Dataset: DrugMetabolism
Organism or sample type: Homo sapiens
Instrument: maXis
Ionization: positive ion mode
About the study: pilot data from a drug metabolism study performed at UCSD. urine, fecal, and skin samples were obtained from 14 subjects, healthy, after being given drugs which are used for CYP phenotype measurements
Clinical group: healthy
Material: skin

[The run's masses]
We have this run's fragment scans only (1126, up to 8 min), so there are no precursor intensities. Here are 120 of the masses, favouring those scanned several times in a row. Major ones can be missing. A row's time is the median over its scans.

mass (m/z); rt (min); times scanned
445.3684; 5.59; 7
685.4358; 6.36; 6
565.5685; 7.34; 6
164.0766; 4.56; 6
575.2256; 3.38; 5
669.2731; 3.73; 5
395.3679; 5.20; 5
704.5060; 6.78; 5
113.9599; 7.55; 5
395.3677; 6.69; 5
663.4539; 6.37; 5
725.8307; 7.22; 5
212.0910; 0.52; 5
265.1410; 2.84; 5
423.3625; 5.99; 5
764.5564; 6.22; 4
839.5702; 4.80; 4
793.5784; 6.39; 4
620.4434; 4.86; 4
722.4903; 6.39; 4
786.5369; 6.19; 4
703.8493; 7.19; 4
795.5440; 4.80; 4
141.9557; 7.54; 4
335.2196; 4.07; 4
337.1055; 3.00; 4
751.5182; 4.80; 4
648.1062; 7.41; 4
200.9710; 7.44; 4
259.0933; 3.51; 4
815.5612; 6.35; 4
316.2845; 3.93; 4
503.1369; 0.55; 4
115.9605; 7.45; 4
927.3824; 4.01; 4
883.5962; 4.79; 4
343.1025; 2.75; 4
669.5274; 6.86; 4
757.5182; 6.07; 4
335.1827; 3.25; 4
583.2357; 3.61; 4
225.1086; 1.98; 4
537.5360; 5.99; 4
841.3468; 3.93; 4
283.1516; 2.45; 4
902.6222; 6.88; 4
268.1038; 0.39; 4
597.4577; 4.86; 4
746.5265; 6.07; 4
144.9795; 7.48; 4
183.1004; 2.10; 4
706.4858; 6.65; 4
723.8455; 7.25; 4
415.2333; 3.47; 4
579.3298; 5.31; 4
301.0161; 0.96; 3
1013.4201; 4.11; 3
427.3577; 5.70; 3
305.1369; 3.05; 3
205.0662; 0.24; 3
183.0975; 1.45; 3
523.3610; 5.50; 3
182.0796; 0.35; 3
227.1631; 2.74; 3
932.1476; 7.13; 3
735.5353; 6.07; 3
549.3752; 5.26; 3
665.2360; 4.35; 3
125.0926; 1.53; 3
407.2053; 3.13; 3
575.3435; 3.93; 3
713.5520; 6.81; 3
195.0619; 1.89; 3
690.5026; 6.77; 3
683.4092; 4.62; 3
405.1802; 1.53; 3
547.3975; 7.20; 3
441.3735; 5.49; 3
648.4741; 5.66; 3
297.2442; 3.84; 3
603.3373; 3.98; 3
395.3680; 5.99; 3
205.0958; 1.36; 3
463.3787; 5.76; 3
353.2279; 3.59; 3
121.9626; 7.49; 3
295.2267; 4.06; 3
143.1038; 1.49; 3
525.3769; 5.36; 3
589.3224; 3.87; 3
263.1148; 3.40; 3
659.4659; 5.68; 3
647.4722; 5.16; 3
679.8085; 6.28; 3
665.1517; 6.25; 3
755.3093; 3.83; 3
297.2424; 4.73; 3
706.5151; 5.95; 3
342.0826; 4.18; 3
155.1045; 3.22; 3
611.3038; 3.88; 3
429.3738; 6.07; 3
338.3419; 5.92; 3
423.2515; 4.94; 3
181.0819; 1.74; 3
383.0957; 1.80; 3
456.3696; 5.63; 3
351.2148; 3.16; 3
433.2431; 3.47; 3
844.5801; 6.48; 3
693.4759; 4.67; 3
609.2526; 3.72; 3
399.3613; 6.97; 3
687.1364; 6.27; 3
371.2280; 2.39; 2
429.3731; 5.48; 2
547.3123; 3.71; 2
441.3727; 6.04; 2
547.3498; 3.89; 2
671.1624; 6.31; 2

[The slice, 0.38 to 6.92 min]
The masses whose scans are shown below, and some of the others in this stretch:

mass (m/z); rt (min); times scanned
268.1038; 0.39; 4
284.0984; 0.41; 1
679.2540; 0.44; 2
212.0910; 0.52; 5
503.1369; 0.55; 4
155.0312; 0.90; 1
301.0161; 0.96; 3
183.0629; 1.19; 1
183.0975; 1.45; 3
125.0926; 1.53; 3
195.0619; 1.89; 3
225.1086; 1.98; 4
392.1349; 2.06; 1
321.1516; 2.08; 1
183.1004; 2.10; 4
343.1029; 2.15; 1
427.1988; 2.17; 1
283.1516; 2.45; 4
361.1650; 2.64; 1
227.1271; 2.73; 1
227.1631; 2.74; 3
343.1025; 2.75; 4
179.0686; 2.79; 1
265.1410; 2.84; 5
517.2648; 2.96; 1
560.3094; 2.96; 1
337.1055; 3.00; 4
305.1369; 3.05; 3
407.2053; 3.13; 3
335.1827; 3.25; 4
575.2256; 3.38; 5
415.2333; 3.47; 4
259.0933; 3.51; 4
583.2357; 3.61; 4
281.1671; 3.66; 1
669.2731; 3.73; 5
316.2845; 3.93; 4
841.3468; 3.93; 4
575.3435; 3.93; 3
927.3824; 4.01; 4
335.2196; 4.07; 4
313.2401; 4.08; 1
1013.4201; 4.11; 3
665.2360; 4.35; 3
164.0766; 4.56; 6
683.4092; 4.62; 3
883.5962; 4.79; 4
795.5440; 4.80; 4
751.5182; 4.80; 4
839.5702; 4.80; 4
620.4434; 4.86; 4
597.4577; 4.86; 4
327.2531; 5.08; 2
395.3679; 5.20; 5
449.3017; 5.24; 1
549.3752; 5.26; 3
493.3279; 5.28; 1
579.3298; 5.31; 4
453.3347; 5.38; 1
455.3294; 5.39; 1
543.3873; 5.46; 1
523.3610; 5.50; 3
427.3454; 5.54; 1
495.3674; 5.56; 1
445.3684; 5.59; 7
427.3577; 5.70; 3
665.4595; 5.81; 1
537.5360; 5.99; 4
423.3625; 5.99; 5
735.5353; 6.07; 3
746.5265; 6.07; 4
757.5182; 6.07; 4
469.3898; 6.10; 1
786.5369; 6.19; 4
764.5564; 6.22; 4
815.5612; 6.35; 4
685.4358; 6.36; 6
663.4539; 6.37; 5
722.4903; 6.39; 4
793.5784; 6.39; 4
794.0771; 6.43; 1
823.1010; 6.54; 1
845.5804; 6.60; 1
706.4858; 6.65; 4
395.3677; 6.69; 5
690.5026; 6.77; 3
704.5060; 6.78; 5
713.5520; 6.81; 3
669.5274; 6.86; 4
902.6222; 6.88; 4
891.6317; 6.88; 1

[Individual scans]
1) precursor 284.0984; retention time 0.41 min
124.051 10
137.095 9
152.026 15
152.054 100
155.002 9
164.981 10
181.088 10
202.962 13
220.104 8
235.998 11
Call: C10H14N5O5+; most likely C10H13N5O5 as [M+H]+. No structure assigned. A better scan would help confirm this.
Annotated peaks: 152.054 C4H10NO5+ | 124.051 C5H6N3O+

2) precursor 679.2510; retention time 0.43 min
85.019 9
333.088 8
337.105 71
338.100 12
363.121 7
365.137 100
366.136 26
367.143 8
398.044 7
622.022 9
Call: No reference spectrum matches. No formula scored well.

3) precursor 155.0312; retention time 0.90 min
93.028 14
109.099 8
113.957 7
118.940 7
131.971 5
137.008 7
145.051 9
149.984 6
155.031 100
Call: Tentative composition C5H8NaO4+. A better scan would help confirm this.

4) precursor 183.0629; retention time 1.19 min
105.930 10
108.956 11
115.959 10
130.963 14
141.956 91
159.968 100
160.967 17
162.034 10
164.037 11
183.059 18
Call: Reads as inorganic or metal-containing ion. A better scan would help confirm this.

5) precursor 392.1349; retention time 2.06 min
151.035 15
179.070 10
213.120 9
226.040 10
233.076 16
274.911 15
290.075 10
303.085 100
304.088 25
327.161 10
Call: Tentative composition C19H22NO8+. A better scan would help confirm this.
Annotated peaks: 303.085 C16H15O6+ loss of C3H7NO2 | 179.070 C10H11O3+

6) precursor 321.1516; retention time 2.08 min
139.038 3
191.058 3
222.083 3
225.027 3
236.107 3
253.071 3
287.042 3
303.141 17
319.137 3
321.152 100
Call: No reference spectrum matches. No formula scored well. Mass differences fit H2O to 303.141.

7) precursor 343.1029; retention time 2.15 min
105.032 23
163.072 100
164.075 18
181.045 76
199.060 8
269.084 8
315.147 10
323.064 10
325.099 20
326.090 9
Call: The ion is C15H19O9+. A better scan would help confirm this. Some main peaks are unassigned, so the spectrum may be mixed.

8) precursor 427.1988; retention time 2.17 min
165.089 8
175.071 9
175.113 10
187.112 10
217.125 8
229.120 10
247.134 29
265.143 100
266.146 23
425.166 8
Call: C21H31O9+; most likely C21H30O9 as [M+H]+. No structure assigned. A better scan would help confirm this.
Annotated peaks: 265.143 C15H21O4+ | 247.134 C15H19O3+ | 229.120 C15H17O2+ | 187.112 C13H15O+ | 175.113 C12H15O+ | 165.089 C10H13O2+

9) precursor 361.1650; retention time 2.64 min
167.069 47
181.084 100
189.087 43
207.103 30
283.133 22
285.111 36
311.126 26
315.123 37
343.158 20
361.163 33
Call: Tentative composition C20H25O6+. A better scan would help confirm this.
Annotated peaks: 361.163 C20H25O6+ (precursor) | 315.123 C18H19O5+ loss of C2H6O | 311.126 C19H19O4+ | 285.111 C17H17O4+ loss of C3H8O2 | 283.133 C18H19O3+ loss of C2H6O3 | 181.084 C10H13O3+ | 167.069 C9H11O3+

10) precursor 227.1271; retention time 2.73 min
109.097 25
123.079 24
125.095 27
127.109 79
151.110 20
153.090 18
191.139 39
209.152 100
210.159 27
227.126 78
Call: Tentative composition C12H19O4+. A better scan would help confirm this. Some main peaks are unassigned, so the spectrum may be mixed.

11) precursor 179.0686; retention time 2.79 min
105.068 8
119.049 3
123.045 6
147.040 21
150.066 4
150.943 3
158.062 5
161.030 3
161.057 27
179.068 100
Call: C10H11O3+; most likely C10H10O3 as [M+H]+. No structure assigned.

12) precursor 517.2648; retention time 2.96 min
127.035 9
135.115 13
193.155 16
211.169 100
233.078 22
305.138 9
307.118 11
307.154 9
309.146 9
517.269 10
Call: Tentative composition C25H41O11+.
Annotated peaks: 307.154 C17H23O5+ | 233.078 C13H13O4+ | 211.169 C13H23O2+ | 135.115 C10H15+

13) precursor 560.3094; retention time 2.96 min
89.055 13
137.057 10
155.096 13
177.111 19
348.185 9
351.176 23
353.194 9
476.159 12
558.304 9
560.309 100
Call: Tentative composition C27H46NO11+. A better scan would help confirm this.

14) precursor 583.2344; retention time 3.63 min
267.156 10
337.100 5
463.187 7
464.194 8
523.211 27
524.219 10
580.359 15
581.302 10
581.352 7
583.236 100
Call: Tentative composition C26H40NaO13+. A better scan would help confirm this.
Annotated peaks: 583.236 C26H40NaO13+ (precursor) | 523.211 C24H36NaO11+ loss of C2H4O2 | 463.187 C22H32NaO9+ | 337.100 C9H21O13+

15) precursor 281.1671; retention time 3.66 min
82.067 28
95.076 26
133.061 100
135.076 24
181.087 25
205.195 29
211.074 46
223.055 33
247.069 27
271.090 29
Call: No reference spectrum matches. No formula scored well.

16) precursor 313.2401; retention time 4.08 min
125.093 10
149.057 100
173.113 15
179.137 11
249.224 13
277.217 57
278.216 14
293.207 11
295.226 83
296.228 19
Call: Tentative composition C18H33O4+. A better scan would help confirm this. Some main peaks are unassigned, so the spectrum may be mixed.

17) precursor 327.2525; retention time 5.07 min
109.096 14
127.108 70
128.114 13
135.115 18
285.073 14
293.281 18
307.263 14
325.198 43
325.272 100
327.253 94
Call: The ion is C19H35O4+. A better scan would help confirm this. Some main peaks are unassigned, so the spectrum may be mixed.

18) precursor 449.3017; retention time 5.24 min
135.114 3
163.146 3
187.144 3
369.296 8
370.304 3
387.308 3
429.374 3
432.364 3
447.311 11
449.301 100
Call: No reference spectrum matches. No formula scored well.

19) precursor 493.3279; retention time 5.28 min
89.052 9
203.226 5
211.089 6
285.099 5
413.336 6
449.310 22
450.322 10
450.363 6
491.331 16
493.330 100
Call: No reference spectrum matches. No formula scored well. Mass differences fit HNCO to 450.322.

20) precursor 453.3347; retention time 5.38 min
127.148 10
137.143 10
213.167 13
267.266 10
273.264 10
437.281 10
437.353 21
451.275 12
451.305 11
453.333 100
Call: Tentative composition C30H45O3+. A better scan would help confirm this.

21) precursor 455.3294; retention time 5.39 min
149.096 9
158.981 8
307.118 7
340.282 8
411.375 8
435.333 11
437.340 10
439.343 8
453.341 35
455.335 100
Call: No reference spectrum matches. No formula scored well.

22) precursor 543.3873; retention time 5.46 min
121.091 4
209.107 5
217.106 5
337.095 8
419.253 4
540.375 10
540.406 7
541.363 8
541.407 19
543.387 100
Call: Tentative composition C28H56NaO8+. Another ion of the same compound would help confirm this.

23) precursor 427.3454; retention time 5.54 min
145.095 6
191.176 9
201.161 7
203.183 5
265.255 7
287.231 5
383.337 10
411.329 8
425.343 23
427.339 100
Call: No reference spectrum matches. No formula scored well. By mass alone: 145.095 C6H13N2O2+.

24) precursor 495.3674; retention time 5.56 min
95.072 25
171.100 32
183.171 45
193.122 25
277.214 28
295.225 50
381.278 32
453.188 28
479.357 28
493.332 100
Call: The ion is C27H52NaO6+. Another ion of the same compound would help confirm this.

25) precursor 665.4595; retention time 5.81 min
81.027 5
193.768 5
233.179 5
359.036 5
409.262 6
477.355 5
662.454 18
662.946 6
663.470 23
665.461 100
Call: Tentative composition C36H66NaO9+. Another ion of the same compound would help confirm this.

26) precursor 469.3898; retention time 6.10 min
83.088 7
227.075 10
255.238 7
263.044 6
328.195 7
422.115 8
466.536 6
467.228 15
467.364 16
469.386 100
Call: Tentative composition C26H54NaO5+. Another ion of the same compound would help confirm this.

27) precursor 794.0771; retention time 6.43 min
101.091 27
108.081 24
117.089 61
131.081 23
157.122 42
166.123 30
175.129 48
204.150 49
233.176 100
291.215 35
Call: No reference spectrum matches. No formula scored well. By mass alone: 166.123 C10H16NO+, 108.081 C7H10N+.

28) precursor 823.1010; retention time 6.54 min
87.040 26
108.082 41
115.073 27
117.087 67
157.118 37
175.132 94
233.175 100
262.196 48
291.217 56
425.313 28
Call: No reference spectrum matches. No formula scored well. By mass alone: 108.082 C7H10N+.

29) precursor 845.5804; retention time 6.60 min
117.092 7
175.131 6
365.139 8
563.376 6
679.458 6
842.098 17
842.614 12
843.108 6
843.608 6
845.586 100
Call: Tentative composition C48H82N2O8P+. Another ion of the same compound would help confirm this.

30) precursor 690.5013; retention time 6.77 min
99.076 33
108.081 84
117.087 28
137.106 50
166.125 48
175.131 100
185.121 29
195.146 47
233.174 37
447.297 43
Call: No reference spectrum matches. No formula scored well. By mass alone: 108.081 C7H10N+.

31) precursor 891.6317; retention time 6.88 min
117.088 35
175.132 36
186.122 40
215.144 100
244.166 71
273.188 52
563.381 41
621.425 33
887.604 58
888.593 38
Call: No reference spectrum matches. No formula scored well.

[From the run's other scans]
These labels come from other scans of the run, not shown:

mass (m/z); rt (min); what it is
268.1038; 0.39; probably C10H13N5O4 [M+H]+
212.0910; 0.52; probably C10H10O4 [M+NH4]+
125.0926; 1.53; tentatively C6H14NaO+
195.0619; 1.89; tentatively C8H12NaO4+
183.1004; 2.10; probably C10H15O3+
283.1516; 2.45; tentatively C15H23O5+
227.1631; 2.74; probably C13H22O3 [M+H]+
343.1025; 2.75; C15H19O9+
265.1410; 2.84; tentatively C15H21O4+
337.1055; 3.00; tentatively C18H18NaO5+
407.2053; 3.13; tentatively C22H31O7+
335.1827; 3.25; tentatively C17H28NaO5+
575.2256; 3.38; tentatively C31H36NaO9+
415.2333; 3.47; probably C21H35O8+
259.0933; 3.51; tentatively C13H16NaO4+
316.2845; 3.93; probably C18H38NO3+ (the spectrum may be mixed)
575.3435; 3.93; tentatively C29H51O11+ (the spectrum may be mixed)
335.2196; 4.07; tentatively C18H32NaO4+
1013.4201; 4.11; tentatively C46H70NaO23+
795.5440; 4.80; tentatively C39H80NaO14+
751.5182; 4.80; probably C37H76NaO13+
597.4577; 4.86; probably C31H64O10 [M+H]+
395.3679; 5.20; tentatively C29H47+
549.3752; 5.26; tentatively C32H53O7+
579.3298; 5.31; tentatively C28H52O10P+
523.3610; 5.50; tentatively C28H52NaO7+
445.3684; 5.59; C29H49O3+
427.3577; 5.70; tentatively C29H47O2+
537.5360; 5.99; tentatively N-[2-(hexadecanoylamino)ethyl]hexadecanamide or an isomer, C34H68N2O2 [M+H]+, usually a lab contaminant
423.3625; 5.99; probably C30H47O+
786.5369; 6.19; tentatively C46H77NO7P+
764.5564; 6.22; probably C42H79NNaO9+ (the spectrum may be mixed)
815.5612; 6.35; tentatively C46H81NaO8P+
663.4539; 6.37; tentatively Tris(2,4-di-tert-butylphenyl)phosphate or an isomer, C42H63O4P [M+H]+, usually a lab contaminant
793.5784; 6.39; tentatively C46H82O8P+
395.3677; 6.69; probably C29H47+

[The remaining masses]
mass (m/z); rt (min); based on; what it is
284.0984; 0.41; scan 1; probably C10H13N5O5 [M+H]+
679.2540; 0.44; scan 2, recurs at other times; no label (perhaps background, or a peak's tail)
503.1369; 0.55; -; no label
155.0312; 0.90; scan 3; tentatively C5H8NaO4+
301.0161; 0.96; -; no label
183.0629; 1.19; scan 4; probably an inorganic or metal-containing ion
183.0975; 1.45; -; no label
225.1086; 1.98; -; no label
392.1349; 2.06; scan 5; tentatively C19H22NO8+
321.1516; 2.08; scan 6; no label
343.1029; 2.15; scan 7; probably C15H19O9+ (the spectrum may be mixed)
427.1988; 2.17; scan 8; probably C21H30O9 [M+H]+
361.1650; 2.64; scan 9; tentatively C20H25O6+
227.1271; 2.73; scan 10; tentatively C12H19O4+ (the spectrum may be mixed)
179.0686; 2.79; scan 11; probably C10H10O3 [M+H]+
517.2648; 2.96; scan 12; tentatively C25H41O11+
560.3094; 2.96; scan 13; tentatively C27H46NO11+, in a PEG-type series, so probably a contaminant
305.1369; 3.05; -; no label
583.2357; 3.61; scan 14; tentatively C26H40NaO13+
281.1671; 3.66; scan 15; no label
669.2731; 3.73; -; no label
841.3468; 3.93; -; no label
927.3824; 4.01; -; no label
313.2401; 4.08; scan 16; tentatively C18H33O4+ (the spectrum may be mixed)
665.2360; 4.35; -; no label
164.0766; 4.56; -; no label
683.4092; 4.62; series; likely an ethoxylated polymer, in a series with steps of C2H4O
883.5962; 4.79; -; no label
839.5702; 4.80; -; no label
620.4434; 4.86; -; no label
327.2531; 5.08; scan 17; probably C19H35O4+ (the spectrum may be mixed)
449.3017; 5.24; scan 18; no label
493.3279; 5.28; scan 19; no label
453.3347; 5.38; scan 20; tentatively C30H45O3+
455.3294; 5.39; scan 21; no label
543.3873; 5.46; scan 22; tentatively C28H56NaO8+
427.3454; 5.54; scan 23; no label
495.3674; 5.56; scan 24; probably C27H52NaO6+
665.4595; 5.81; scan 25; tentatively C36H66NaO9+
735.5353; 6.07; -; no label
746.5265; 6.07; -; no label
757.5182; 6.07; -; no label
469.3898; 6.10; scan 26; tentatively C26H54NaO5+
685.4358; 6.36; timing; probably [M+Na]+ of the molecule that gives 663.4539 (tentatively Tris(2,4-di-tert-butylphenyl)phosphate or an isomer), usually a lab contaminant
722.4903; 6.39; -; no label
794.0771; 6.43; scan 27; no label
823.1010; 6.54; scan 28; no label
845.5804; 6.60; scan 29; tentatively C48H82N2O8P+
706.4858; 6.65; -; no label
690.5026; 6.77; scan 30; no label
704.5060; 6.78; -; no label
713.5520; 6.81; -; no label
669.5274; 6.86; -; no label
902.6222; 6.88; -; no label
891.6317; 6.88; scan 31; no label

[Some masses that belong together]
- At 6.37 min, 2 masses probably come from one molecule, tentatively Tris(2,4-di-tert-butylphenyl)phosphate or an isomer (C42H63O4P), usually a lab contaminant: 663.4539 [M+H]+ and 685.4358 [M+Na]+.